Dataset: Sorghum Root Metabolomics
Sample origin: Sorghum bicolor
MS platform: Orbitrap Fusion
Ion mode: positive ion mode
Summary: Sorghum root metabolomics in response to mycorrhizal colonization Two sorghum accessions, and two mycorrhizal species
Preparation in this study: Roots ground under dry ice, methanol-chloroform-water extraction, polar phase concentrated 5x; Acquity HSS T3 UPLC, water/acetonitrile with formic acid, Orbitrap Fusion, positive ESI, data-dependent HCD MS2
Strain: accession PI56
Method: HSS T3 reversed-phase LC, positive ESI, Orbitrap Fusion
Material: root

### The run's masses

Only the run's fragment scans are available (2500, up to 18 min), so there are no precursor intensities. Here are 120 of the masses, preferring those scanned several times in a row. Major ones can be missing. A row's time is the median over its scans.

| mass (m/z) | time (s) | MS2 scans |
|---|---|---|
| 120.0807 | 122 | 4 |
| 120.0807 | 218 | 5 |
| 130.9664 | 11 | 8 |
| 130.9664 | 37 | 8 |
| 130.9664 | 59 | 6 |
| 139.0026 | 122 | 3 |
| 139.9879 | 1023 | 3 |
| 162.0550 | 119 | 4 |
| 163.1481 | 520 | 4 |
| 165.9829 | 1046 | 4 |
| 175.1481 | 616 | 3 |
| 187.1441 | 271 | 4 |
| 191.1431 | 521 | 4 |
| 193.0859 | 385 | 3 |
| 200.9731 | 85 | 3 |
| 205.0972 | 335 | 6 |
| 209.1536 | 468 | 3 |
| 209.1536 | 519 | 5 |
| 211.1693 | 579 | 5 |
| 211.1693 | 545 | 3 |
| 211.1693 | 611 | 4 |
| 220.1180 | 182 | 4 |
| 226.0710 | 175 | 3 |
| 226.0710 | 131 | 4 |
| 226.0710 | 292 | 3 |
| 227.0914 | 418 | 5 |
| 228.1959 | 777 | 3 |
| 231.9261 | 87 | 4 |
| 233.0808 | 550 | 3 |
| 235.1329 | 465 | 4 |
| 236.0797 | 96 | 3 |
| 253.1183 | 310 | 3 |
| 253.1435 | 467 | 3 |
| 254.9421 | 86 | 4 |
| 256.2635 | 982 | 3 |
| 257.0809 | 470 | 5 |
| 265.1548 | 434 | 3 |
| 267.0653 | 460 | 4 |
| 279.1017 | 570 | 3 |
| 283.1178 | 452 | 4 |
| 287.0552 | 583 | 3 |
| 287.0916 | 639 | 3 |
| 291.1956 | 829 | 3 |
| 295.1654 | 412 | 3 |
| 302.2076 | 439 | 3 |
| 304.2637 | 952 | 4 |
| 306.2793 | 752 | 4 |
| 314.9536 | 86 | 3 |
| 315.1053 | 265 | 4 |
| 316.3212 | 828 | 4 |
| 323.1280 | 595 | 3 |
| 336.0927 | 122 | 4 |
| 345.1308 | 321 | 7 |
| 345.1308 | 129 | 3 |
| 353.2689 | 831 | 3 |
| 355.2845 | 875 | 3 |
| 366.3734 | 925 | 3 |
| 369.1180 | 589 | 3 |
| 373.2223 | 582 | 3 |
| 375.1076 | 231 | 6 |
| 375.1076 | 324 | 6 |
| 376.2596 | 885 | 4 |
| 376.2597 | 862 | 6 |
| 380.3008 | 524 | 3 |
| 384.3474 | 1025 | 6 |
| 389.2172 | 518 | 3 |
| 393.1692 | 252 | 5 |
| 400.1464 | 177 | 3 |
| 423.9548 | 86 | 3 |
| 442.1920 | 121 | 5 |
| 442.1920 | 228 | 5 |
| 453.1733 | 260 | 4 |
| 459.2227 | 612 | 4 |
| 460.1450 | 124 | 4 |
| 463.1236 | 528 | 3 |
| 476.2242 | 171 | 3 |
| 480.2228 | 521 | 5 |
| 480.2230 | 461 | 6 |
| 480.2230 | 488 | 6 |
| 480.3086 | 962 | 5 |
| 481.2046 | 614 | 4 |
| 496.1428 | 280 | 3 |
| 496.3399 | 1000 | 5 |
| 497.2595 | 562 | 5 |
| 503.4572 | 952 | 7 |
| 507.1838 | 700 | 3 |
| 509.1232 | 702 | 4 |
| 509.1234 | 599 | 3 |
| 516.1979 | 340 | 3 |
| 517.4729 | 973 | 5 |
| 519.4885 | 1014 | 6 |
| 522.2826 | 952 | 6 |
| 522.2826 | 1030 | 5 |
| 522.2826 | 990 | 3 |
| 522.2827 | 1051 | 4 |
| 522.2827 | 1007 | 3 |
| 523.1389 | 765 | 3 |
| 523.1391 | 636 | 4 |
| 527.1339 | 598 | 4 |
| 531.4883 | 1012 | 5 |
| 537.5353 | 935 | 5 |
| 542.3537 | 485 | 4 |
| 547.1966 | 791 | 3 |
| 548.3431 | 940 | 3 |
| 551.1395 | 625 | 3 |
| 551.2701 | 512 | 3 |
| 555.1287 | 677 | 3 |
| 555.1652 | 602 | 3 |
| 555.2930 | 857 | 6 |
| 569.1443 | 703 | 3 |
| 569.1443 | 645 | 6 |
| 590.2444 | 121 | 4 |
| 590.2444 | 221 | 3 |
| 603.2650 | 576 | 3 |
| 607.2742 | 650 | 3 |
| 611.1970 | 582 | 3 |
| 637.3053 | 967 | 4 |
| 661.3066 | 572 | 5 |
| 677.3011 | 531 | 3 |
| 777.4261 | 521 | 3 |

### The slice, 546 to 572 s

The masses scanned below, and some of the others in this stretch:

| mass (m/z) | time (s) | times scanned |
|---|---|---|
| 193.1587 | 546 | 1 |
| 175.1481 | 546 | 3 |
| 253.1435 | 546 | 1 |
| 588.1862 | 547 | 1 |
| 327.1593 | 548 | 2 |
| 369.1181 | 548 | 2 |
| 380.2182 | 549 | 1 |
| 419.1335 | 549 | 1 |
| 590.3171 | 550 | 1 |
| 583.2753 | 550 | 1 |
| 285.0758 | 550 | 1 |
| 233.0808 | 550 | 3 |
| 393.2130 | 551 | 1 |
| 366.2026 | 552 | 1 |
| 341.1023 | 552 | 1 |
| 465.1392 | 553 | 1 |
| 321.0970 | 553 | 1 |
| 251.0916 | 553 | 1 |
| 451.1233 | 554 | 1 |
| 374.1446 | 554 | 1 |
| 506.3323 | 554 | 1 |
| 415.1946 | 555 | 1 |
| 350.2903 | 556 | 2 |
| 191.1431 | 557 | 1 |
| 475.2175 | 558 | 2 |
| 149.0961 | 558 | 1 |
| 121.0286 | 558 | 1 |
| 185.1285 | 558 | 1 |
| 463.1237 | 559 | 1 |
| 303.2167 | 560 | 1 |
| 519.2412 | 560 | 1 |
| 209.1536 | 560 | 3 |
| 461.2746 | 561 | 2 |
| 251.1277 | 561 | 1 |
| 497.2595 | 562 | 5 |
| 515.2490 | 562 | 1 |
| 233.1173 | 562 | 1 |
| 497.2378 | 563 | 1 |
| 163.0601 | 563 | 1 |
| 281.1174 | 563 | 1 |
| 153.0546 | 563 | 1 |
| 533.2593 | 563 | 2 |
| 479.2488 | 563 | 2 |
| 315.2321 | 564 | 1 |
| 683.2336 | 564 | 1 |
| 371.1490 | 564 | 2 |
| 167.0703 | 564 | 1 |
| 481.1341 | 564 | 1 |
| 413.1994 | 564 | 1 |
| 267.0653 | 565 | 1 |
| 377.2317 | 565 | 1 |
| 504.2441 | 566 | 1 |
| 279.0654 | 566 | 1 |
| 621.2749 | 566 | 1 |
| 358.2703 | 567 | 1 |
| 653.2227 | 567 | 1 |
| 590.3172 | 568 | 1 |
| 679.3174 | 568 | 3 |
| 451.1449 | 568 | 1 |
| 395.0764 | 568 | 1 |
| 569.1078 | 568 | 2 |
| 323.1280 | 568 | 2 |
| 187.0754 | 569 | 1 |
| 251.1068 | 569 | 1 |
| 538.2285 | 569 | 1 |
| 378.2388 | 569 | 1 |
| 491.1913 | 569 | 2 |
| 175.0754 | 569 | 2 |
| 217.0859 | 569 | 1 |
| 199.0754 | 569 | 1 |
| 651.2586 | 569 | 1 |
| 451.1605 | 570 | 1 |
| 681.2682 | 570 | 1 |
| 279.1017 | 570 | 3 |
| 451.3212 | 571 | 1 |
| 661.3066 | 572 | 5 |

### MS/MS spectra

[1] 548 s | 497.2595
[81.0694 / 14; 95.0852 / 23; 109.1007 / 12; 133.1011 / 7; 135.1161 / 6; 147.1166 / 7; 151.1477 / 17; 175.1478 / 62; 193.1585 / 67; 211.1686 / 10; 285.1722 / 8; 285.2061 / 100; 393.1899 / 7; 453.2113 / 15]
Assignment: Ion C22H41O12+, likely [M+H]+ of C22H40O12; structure open. Class: Fatty Acyls.
Peaks: 393.1899 = C21H29O7+; 285.2061 = C16H29O4+; 211.1686 = C13H23O2+; 193.1585 = C13H21O+; 175.1478 = C13H19+; 151.1477 = C11H19+; 147.1166 = C11H15+; 135.1161 = C10H15+; 133.1011 = C10H13+; 109.1007 = C8H13+; 95.0852 = C7H11+; 81.0694 = C6H9+

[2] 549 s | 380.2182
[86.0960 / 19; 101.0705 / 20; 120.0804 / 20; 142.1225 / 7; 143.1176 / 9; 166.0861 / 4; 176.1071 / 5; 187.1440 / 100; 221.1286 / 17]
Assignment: Ion C19H30N3O5+, likely [M+H]+ of C19H29N3O5; structure open. Class: Polypeptides.
Peaks: 221.1286 = C12H17N2O2+; 187.1440 = C9H19N2O2+; 176.1071 = C11H14NO+; 166.0861 = C9H12NO2+; 143.1176 = C7H15N2O+; 142.1225 = C8H16NO+; 120.0804 = C8H10N+; 101.0705 = C4H9N2O+; 86.0960 = C5H12N+
Possible structures for C19H29N3O5 [M+H]+ (probability): 44% Thr-Ile-Phe, CCC(C)C(NC(=O)C(N)C(C)O)C(=O)NC(Cc1ccccc1)C(=O)O; 7% Thr-Leu-Phe, CC(C)CC(NC(=O)C(N)C(C)O)C(=O)NC(Cc1ccccc1)C(=O)O; 49% something else

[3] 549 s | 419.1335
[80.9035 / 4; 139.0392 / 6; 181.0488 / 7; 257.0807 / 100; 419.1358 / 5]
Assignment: Ion C21H23O9+, likely [M+H]+ of C21H22O9; structure open.
Peaks: 419.1358 = precursor; 257.0807 = C15H13O4+; 181.0488 = C9H9O4+; 139.0392 = C7H7O3+

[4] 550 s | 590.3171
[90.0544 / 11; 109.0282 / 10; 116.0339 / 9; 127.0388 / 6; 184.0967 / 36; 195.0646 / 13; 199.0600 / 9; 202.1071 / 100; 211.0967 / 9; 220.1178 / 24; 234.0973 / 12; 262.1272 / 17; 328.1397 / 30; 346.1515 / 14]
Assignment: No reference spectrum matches. No formula scored well. Small ions: 127.0388 C6H7O3+, 116.0339 C4H6NO3+, 109.0282 C6H5O2+, 90.0544 C3H8NO2+.

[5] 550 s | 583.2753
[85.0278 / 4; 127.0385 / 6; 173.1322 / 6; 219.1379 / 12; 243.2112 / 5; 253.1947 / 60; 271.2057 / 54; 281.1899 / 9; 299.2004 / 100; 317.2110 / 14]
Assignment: Composition C29H43O12+; not identified further.
Peaks: 317.2110 = C20H29O3+; 299.2004 = C20H27O2+; 281.1899 = C20H25O+; 271.2057 = C19H27O+; 253.1947 = C19H25+; 219.1379 = C14H19O2+; 173.1322 = C13H17+; 127.0385 = C6H7O3+; 85.0278 = C4H5O2+

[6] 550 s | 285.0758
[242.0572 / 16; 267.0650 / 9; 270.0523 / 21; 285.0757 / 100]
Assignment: [M+H]+ of C16H12O5; a weak lead is Acacetin, COc1ccc(-c2cc(=O)c3c(O)cc(O)cc3o2)cc1 or something close to it.
Peaks: 285.0757 = precursor; 270.0523 = C15H10O5+•; 267.0650 = C16H11O4+ loss of H2O; 242.0572 = C14H10O4+•
Possible structures for C16H12O5 [M+H]+ (probability): 21% Acacetin, COc1ccc(-c2cc(=O)c3c(O)cc(O)cc3o2)cc1; 8% Genkwanin, COc1cc(O)c2c(=O)cc(-c3ccc(O)cc3)oc2c1; 71% something else

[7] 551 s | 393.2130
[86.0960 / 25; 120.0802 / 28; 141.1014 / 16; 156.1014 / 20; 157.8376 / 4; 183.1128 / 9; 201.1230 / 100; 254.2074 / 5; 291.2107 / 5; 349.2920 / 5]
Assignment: Ion C19H29N4O5+, likely [M+H]+ of C19H28N4O5; structure open. Class: Polypeptides.
Peaks: 201.1230 = C9H17N2O3+; 183.1128 = C9H15N2O2+; 156.1014 = C8H14NO2+; 141.1014 = C7H13N2O+; 120.0802 = C8H10N+; 86.0960 = C5H12N+

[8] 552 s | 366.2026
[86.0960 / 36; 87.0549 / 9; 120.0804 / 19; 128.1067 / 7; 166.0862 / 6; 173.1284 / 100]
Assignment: [M+H]+ of C18H27N3O5; a weak lead is Ser-Leu-Phe, CC(C)CC(NC(=O)C(N)CO)C(=O)NC(Cc1ccccc1)C(=O)O or something close to it. Class: Polypeptides.
Peaks: 173.1284 = C8H17N2O2+; 166.0862 = C9H12NO2+; 128.1067 = C7H14NO+; 120.0804 = C8H10N+; 87.0549 = C3H7N2O+; 86.0960 = C5H12N+
Possible structures for C18H27N3O5 [M+H]+ (probability): 26% Ser-Leu-Phe, CC(C)CC(NC(=O)C(N)CO)C(=O)NC(Cc1ccccc1)C(=O)O; 7% Ser-Ile-Phe, CCC(C)C(NC(=O)C(N)CO)C(=O)NC(Cc1ccccc1)C(=O)O; 67% something else

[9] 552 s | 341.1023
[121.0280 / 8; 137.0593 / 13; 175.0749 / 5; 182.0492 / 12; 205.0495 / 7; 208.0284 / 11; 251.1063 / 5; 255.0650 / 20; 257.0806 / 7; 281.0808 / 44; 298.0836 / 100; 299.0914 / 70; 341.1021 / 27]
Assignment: Ion C19H17O6+, likely [M+H]+ of C19H16O6; structure open.
Peaks: 341.1021 = precursor; 299.0914 = C17H15O5+ loss of C2H2O; 298.0836 = C17H14O5+•; 281.0808 = C17H13O4+ loss of C2H4O2; 257.0806 = C15H13O4+ loss of C4H4O2; 255.0650 = C15H11O4+ loss of C4H6O2; 251.1063 = C17H15O2+ loss of C2H2O4; 205.0495 = C11H9O4+; 175.0749 = C11H11O2+; 137.0593 = C8H9O2+; 121.0280 = C7H5O2+

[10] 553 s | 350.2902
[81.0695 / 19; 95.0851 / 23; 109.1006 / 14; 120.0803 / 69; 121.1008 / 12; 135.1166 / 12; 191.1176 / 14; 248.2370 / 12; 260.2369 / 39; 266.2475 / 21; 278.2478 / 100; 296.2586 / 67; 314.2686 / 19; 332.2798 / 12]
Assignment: Ion C18H40NO5+, likely [M+H]+ of C18H39NO5; structure open.
Peaks: 314.2686 = C18H36NO3+ loss of 2 H2O; 278.2478 = C18H32NO+; 266.2475 = C17H32NO+; 260.2369 = C18H30N+; 248.2370 = C17H30N+; 135.1166 = C10H15+; 121.1008 = C9H13+; 120.0803 = C8H10N+; 109.1006 = C8H13+; 95.0851 = C7H11+; 81.0695 = C6H9+

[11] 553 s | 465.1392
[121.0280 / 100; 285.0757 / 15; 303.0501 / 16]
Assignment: Ion C22H25O11+, likely [M+H]+ of C22H24O11; structure open.
Peaks: 285.0757 = C16H13O5+; 121.0280 = C7H5O2+

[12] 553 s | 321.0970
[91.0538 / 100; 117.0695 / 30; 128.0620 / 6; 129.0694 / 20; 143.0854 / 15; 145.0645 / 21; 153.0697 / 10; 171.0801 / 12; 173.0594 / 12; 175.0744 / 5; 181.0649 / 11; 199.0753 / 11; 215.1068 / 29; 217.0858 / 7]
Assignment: Tentative composition C16H17O7+.
Peaks: 217.0858 = C13H13O3+; 215.1068 = C14H15O2+; 199.0753 = C13H11O2+; 181.0649 = C13H9O+; 175.0744 = C11H11O2+; 173.0594 = C11H9O2+; 171.0801 = C12H11O+; 153.0697 = C12H9+; 145.0645 = C10H9O+; 143.0854 = C11H11+; 129.0694 = C10H9+; 117.0695 = C9H9+; 91.0538 = C7H7+

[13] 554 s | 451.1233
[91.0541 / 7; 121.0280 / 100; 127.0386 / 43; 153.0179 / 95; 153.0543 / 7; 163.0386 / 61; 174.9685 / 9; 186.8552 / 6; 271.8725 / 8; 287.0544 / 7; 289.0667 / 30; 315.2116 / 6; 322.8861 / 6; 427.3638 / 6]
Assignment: Ion C21H23O11+, likely [M+H]+ of C21H22O11; structure open.
Peaks: 287.0544 = C15H11O6+; 163.0386 = C9H7O3+; 153.0543 = C8H9O3+; 153.0179 = C7H5O4+; 127.0386 = C6H7O3+; 121.0280 = C7H5O2+; 91.0541 = C7H7+

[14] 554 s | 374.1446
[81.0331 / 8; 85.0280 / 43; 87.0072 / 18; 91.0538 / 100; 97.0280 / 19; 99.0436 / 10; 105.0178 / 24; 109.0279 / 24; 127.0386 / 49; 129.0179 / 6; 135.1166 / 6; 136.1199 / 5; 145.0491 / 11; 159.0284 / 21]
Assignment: [M+NH4]+ of C16H20O9; a weak lead is O=C(O)CC(=O)OCC1OC(OCc2ccccc2)C(O)C(O)C1O or something close to it.
Peaks: 159.0284 = C6H7O5+; 145.0491 = C6H9O4+; 135.1166 = C10H15+; 129.0179 = C5H5O4+; 127.0386 = C6H7O3+; 109.0279 = C6H5O2+; 105.0178 = C3H5O4+; 99.0436 = C5H7O2+; 97.0280 = C5H5O2+; 91.0538 = C7H7+; 87.0072 = C3H3O3+; 85.0280 = C4H5O2+; 81.0331 = C5H5O+

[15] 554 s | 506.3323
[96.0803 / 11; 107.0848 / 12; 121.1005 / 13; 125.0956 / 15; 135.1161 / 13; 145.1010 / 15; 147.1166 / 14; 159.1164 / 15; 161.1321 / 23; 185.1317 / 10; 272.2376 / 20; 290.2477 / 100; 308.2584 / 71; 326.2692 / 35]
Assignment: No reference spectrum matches. No formula scored well. Small ions: 161.1321 C12H17+, 159.1164 C12H15+, 147.1166 C11H15+, 145.1010 C11H13+, 135.1161 C10H15+, 125.0956 C8H13O+, 121.1005 C9H13+, 107.0848 C8H11+, 96.0803 C6H10N+.

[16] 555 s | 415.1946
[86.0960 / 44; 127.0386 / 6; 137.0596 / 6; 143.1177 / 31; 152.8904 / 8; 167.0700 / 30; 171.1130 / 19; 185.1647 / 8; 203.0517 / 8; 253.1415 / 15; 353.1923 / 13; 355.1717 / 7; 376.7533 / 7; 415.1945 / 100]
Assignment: Elutes with scan 7, and the two masses fit one molecule, C19H28N4O5, as [M+H]+ there and [M+Na]+ here. That would make the ion C19H28N4NaO5+.
Peaks: 415.1945 = precursor; 253.1415 = C13H18N4Na+; 185.1647 = C10H21N2O+; 167.0700 = C9H11O3+; 143.1177 = C7H15N2O+; 137.0596 = C8H9O2+; 127.0386 = C6H7O3+; 86.0960 = C5H12N+

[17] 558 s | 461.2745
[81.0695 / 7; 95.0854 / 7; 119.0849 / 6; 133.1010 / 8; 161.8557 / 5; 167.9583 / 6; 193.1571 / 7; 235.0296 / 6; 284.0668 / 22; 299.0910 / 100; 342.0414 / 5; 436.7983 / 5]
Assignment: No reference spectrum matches. No formula scored well. Small ions: 133.1010 C10H13+, 119.0849 C9H11+, 95.0854 C7H11+, 81.0695 C6H9+.

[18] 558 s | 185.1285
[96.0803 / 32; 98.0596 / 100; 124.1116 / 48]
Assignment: Composition C9H17N2O2+; not identified further.
Peaks: 124.1116 = C8H14N+ loss of CH3NO2; 98.0596 = C5H8NO+ loss of C4H9NO; 96.0803 = C6H10N+ loss of C3H7NO2

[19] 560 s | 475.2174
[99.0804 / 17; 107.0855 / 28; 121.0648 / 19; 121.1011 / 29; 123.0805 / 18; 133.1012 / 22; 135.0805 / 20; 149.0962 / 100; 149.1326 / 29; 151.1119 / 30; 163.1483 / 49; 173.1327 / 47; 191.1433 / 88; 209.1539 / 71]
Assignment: Composition C22H35O11+; not identified further.
Peaks: 209.1539 = C13H21O2+; 191.1433 = C13H19O+; 173.1327 = C13H17+; 163.1483 = C12H19+; 151.1119 = C10H15O+; 149.1326 = C11H17+; 149.0962 = C10H13O+; 135.0805 = C9H11O+; 133.1012 = C10H13+; 123.0805 = C8H11O+; 121.1011 = C9H13+; 121.0648 = C8H9O+; 107.0855 = C8H11+; 99.0804 = C6H11O+

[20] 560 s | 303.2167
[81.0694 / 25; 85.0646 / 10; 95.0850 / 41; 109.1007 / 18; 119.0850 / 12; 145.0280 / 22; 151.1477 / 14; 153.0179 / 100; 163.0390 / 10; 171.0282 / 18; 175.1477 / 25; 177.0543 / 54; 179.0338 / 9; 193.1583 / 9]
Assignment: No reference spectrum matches. No formula scored well. Small ions: 151.1477 C11H19+, 109.1007 C8H13+, 95.0850 C7H11+, 85.0646 C5H9O+, 81.0694 C6H9+.

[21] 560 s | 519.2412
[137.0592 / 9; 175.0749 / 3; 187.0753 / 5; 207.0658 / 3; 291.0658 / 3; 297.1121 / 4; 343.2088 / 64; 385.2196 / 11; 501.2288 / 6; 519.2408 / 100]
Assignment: This mass peaks at the same time as that of scan 1, and the two masses fit one molecule, C22H40O12, as [M+H]+ there and [M+Na]+ here. So this ion is probably C22H40NaO12+.
Peaks: 519.2408 = precursor; 501.2288 = C22H38NaO11+ loss of H2O; 385.2196 = C18H34NaO7+; 343.2088 = C16H32NaO6+; 187.0753 = C12H11O2+; 175.0749 = C11H11O2+; 137.0592 = C8H9O2+

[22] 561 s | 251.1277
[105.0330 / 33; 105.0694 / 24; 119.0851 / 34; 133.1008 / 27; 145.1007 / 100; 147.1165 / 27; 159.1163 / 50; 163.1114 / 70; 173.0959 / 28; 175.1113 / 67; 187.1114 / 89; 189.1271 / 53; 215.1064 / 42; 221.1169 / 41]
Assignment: Ion C14H19O4+, likely [M+H]+ of C14H18O4; structure open.
Peaks: 221.1169 = C13H17O3+ loss of CH2O; 215.1064 = C14H15O2+ loss of 2 H2O; 189.1271 = C13H17O+ loss of CH2O3; 187.1114 = C13H15O+ loss of CH2O2 + H2O; 175.1113 = C12H15O+ loss of C2H4O3; 173.0959 = C12H13O+ loss of C2H6O3; 163.1114 = C11H15O+ loss of C3H4O3; 159.1163 = C12H15+ loss of C2H4O4; 147.1165 = C11H15+; 145.1007 = C11H13+; 133.1008 = C10H13+; 119.0851 = C9H11+; 105.0694 = C8H9+; 105.0330 = C7H5O+

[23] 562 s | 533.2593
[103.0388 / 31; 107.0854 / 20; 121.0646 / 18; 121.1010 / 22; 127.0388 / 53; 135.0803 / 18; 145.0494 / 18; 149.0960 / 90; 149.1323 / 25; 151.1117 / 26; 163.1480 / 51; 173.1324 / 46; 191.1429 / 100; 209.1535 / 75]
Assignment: Composition C25H41O12+; not identified further.
Peaks: 209.1535 = C13H21O2+; 191.1429 = C13H19O+; 173.1324 = C13H17+; 163.1480 = C12H19+; 151.1117 = C10H15O+; 149.1323 = C11H17+; 149.0960 = C10H13O+; 145.0494 = C6H9O4+; 135.0803 = C9H11O+; 127.0388 = C6H7O3+; 121.1010 = C9H13+; 121.0646 = C8H9O+; 107.0854 = C8H11+; 103.0388 = C4H7O3+

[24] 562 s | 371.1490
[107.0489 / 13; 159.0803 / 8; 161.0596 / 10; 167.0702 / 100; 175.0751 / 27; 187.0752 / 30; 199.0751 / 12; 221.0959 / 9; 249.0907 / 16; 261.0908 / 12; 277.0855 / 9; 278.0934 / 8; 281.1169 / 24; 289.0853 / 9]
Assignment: Tentative composition C21H23O6+.
Peaks: 289.0853 = C19H13O3+; 281.1169 = C18H17O3+ loss of C3H6O3; 277.0855 = C18H13O3+; 261.0908 = C18H13O2+; 249.0907 = C17H13O2+; 221.0959 = C16H13O+; 199.0751 = C13H11O2+; 187.0752 = C12H11O2+; 175.0751 = C11H11O2+; 167.0702 = C9H11O3+; 161.0596 = C10H9O2+; 159.0803 = C11H11O+; 107.0489 = C7H7O+

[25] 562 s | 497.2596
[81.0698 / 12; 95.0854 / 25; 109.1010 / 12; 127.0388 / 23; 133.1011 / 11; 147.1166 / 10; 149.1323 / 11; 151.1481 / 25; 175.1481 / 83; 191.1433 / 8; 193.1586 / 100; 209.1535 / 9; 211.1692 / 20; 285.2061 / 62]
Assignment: Ion C22H41O12+, likely [M+H]+ of C22H40O12; structure open.
Peaks: 285.2061 = C16H29O4+; 211.1692 = C13H23O2+; 209.1535 = C13H21O2+; 193.1586 = C13H21O+; 191.1433 = C13H19O+; 175.1481 = C13H19+; 151.1481 = C11H19+; 149.1323 = C11H17+; 147.1166 = C11H15+; 133.1011 = C10H13+; 127.0388 = C6H7O3+; 109.1010 = C8H13+; 95.0854 = C7H11+; 81.0698 = C6H9+

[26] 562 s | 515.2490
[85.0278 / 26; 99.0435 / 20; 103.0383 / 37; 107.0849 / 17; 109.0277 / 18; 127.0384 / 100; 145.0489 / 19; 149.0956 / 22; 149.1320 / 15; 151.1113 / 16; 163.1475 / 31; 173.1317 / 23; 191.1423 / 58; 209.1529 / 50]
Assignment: Ion C25H39O11+, likely [M+H]+ of C25H38O11; structure open.
Peaks: 209.1529 = C13H21O2+; 191.1423 = C13H19O+; 173.1317 = C13H17+; 163.1475 = C12H19+; 151.1113 = C10H15O+; 149.1320 = C11H17+; 149.0956 = C10H13O+; 145.0489 = C6H9O4+; 127.0384 = C6H7O3+; 109.0277 = C6H5O2+; 107.0849 = C8H11+; 103.0383 = C4H7O3+; 99.0435 = C5H7O2+; 85.0278 = C4H5O2+
Possible structures for C25H38O11 [M+H]+ (probability): 8% CC1=CC(=O)CC(C)(C)C1C=CC(C)OC1OC(CO)C(O)C(OC(=O)CC(C)(O)CC(=O)O)C1O (in silico); 6% CC1=CC(=O)CC(C)(C)C1C=CC(C)OC1OC(COC(=O)CC(C)(O)CC(=O)O)C(O)C(O)C1O (in silico); 86% something else

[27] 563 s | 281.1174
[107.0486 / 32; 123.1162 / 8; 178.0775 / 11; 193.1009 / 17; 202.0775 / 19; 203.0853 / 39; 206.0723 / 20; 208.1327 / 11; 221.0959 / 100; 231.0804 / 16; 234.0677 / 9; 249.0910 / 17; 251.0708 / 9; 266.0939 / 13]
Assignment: Composition C18H17O3+; not identified further.
Peaks: 266.0939 = C17H14O3+•; 249.0910 = C17H13O2+ loss of CH4O; 231.0804 = C17H11O+; 221.0959 = C16H13O+ loss of C2H4O2; 206.0723 = C15H10O+•; 203.0853 = C16H11+ loss of C2H6O3; 202.0775 = C16H10+•; 193.1009 = C15H13+ loss of C3H4O3; 178.0775 = C14H10+•; 107.0486 = C7H7O+

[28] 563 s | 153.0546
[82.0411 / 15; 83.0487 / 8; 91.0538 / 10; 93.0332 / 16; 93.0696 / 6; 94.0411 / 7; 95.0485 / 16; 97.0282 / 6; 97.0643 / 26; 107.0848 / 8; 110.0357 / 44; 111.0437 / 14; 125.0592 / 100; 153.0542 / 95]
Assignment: Composition C8H9O3+; not identified further.
Peaks: 153.0542 = precursor; 125.0592 = C7H9O2+ loss of CO; 111.0437 = C6H7O2+ loss of C2H2O; 110.0357 = C6H6O2+•; 97.0643 = C6H9O+ loss of C2O2; 97.0282 = C5H5O2+ loss of C3H4O; 95.0485 = C6H7O+ loss of C2H2O2; 93.0332 = C6H5O+ loss of C2H4O2; 91.0538 = C7H7+ loss of CH2O3; 83.0487 = C5H7O+ loss of C3H2O2

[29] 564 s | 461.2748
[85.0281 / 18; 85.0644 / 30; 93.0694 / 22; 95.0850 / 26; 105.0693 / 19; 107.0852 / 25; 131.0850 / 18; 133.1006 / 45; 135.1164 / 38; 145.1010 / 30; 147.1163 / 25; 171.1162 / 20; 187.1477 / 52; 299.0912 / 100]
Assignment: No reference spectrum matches. No formula scored well. Small ions: 171.1162 C13H15+, 147.1163 C11H15+, 145.1010 C11H13+, 135.1164 C10H15+, 133.1006 C10H13+, 131.0850 C10H11+, 107.0852 C8H11+, 105.0693 C8H9+, 95.0850 C7H11+, 93.0694 C7H9+, 85.0644 C5H9O+, 85.0281 C4H5O2+.

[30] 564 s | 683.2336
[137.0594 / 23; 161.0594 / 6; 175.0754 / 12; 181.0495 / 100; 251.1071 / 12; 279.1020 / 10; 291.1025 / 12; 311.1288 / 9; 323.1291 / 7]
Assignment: Composition C35H39O14+; not identified further.
Peaks: 181.0495 = C9H9O4+; 175.0754 = C11H11O2+; 161.0594 = C10H9O2+; 137.0594 = C8H9O2+

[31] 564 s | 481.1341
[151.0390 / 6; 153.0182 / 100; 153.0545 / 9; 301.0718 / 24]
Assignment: Composition C22H25O12+; not identified further.
Peaks: 153.0545 = C8H9O3+; 153.0182 = C7H5O4+; 151.0390 = C8H7O3+

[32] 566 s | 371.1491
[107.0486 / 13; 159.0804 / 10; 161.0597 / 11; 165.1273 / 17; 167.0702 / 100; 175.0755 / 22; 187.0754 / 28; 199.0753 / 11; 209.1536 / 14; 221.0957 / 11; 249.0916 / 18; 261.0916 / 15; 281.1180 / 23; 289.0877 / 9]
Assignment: Tentative composition C21H23O6+.
Peaks: 221.0957 = C16H13O+; 199.0753 = C13H11O2+; 187.0754 = C12H11O2+; 175.0755 = C11H11O2+; 167.0702 = C9H11O3+; 165.1273 = C11H17O+; 161.0597 = C10H9O2+; 159.0804 = C11H11O+; 107.0486 = C7H7O+
Possible structures for C21H24O7 [M+H-H2O]+ (probability): 20% Simulanol, COc1cc(C2Oc3c(OC)cc(C=CCO)cc3C2CO)cc(OC)c1O; 80% something else

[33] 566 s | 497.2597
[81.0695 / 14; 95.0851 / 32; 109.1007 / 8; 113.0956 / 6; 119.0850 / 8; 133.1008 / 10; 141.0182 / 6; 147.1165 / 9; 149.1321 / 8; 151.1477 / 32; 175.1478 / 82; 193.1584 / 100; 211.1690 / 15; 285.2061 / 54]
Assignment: Ion C22H41O12+, likely [M+H]+ of C22H40O12; structure open. Class: Fatty Acyls.
Peaks: 285.2061 = C16H29O4+; 211.1690 = C13H23O2+; 193.1584 = C13H21O+; 175.1478 = C13H19+; 151.1477 = C11H19+; 149.1321 = C11H17+; 147.1165 = C11H15+; 141.0182 = C6H5O4+; 133.1008 = C10H13+; 119.0850 = C9H11+; 113.0956 = C7H13O+; 109.1007 = C8H13+; 95.0851 = C7H11+; 81.0695 = C6H9+

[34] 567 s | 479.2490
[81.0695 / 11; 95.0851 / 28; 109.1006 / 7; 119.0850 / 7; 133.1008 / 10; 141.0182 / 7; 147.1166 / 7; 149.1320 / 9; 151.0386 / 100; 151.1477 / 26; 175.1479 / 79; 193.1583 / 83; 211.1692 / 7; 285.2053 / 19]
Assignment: This mass peaks at the same time as that of scan 1, and together they fit one molecule, C22H40O12, as [M+H]+ there and [M+H-H2O]+ here. That would make the ion C22H39O11+.
Peaks: 285.2053 = C16H29O4+; 211.1692 = C13H23O2+; 193.1583 = C13H21O+; 175.1479 = C13H19+; 151.1477 = C11H19+; 151.0386 = C8H7O3+; 149.1320 = C11H17+; 147.1166 = C11H15+; 141.0182 = C6H5O4+; 133.1008 = C10H13+; 119.0850 = C9H11+; 109.1006 = C8H13+; 95.0851 = C7H11+; 81.0695 = C6H9+

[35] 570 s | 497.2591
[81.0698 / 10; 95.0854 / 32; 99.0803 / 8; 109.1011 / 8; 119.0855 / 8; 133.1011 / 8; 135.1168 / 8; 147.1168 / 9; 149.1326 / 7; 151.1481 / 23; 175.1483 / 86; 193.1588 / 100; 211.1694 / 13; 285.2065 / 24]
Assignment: Ion C22H41O12+, likely [M+H]+ of C22H40O12; structure open. Class: Fatty Acyls.
Peaks: 211.1694 = C13H23O2+; 193.1588 = C13H21O+; 175.1483 = C13H19+; 151.1481 = C11H19+; 149.1326 = C11H17+; 147.1168 = C11H15+; 135.1168 = C10H15+; 133.1011 = C10H13+; 119.0855 = C9H11+; 109.1011 = C8H13+; 99.0803 = C6H11O+; 95.0854 = C7H11+; 81.0698 = C6H9+

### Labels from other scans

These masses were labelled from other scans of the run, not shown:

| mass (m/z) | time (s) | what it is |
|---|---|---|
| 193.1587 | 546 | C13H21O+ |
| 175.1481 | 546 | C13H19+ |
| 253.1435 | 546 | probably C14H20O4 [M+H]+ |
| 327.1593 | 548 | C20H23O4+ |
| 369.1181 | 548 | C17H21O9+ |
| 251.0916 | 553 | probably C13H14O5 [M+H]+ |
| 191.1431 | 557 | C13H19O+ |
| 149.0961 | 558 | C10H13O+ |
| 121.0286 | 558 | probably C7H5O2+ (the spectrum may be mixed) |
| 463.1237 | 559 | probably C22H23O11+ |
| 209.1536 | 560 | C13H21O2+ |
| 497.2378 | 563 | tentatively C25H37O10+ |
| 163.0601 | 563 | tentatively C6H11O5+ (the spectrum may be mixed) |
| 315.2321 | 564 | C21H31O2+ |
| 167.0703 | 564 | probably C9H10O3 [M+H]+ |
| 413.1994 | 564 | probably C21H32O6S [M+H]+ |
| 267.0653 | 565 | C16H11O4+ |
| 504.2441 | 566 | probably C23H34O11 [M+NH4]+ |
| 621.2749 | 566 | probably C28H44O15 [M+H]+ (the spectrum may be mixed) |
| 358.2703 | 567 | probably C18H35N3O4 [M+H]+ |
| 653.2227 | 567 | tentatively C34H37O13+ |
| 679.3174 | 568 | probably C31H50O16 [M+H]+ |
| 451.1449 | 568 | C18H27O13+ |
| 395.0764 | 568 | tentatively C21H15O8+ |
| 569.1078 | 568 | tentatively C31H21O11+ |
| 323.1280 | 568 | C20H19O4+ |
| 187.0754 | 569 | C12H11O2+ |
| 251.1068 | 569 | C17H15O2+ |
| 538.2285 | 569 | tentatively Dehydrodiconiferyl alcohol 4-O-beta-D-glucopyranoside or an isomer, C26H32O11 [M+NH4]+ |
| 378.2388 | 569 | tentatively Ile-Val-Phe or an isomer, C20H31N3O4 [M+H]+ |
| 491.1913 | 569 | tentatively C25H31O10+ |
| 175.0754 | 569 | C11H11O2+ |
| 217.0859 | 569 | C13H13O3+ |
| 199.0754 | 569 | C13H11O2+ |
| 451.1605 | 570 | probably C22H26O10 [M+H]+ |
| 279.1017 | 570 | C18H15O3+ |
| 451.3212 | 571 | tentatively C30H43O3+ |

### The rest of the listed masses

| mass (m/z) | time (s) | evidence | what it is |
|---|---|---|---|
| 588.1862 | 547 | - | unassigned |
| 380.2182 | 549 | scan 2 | probably C19H29N3O5 [M+H]+ |
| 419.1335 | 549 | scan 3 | probably C21H22O9 [M+H]+ |
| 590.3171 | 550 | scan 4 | unassigned |
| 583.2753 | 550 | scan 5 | C29H43O12+ |
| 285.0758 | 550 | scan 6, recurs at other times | tentatively Acacetin or an isomer, C16H12O5 [M+H]+ (perhaps background, or a peak's tail) |
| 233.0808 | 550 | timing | probably [M+H-H2O]+ of the molecule that gives 251.0916 (C13H14O5) |
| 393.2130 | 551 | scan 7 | probably C19H28N4O5 [M+H]+ |
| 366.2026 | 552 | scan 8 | tentatively Ser-Leu-Phe or an isomer, C18H27N3O5 [M+H]+ |
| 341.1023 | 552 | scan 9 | probably C19H16O6 [M+H]+ |
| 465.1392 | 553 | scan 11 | probably C22H24O11 [M+H]+ |
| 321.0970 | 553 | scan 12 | tentatively C16H17O7+ |
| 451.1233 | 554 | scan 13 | probably C21H22O11 [M+H]+ |
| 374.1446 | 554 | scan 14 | tentatively O=C(O)CC(=O)OCC1OC(OCc2ccccc2)C(O)C(O)C1O or an isomer, C16H20O9 [M+NH4]+ |
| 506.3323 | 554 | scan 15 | unassigned |
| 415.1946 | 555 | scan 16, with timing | probably [M+Na]+ of the molecule that gives 393.2130 (C19H28N4O5) |
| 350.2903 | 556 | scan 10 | probably C18H39NO5 [M+H]+ |
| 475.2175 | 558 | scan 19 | C22H35O11+ |
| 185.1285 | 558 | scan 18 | C9H17N2O2+ |
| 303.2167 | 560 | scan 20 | unassigned |
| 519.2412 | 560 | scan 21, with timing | probably [M+Na]+ of the molecule that gives 497.2595 (C22H40O12) |
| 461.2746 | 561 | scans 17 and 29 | unassigned |
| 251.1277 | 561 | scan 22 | probably C14H18O4 [M+H]+ |
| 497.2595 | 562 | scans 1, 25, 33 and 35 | probably C22H40O12 [M+H]+ |
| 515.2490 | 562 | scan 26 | probably C25H38O11 [M+H]+ |
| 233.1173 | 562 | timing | probably [M+H-H2O]+ of the molecule that gives 251.1277 (C14H18O4) |
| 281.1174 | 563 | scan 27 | C18H17O3+ |
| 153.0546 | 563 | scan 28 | C8H9O3+ |
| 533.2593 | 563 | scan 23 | C25H41O12+ |
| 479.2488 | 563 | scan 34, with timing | probably [M+H-H2O]+ of the molecule that gives 497.2595 (C22H40O12) |
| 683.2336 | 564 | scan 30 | C35H39O14+ |
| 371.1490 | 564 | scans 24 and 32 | tentatively C21H23O6+ |
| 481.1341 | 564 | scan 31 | C22H25O12+ |
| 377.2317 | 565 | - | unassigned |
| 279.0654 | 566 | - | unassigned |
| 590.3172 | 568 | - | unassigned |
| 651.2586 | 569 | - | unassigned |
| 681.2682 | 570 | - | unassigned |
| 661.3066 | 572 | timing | probably [M+H-H2O]+ of the molecule that gives 679.3174 (C31H50O16) |

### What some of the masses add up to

- At 551 s, 2 masses probably come from one molecule, C19H28N4O5: 393.2130 [M+H]+ and 415.1946 [M+Na]+.
- At 553 s, 2 masses probably come from one molecule, C13H14O5: 251.0916 [M+H]+ and 233.0808 [M+H-H2O]+.
- At 561 s, 2 masses probably come from one molecule, C14H18O4: 251.1277 [M+H]+ and 233.1173 [M+H-H2O]+.
- At 562 s, 3 masses probably come from one molecule, C22H40O12: 497.2595 [M+H]+, 519.2412 [M+Na]+ and 479.2488 [M+H-H2O]+.
- At 568 s, 2 masses probably come from one molecule, C31H50O16: 679.3174 [M+H]+ and 661.3066 [M+H-H2O]+.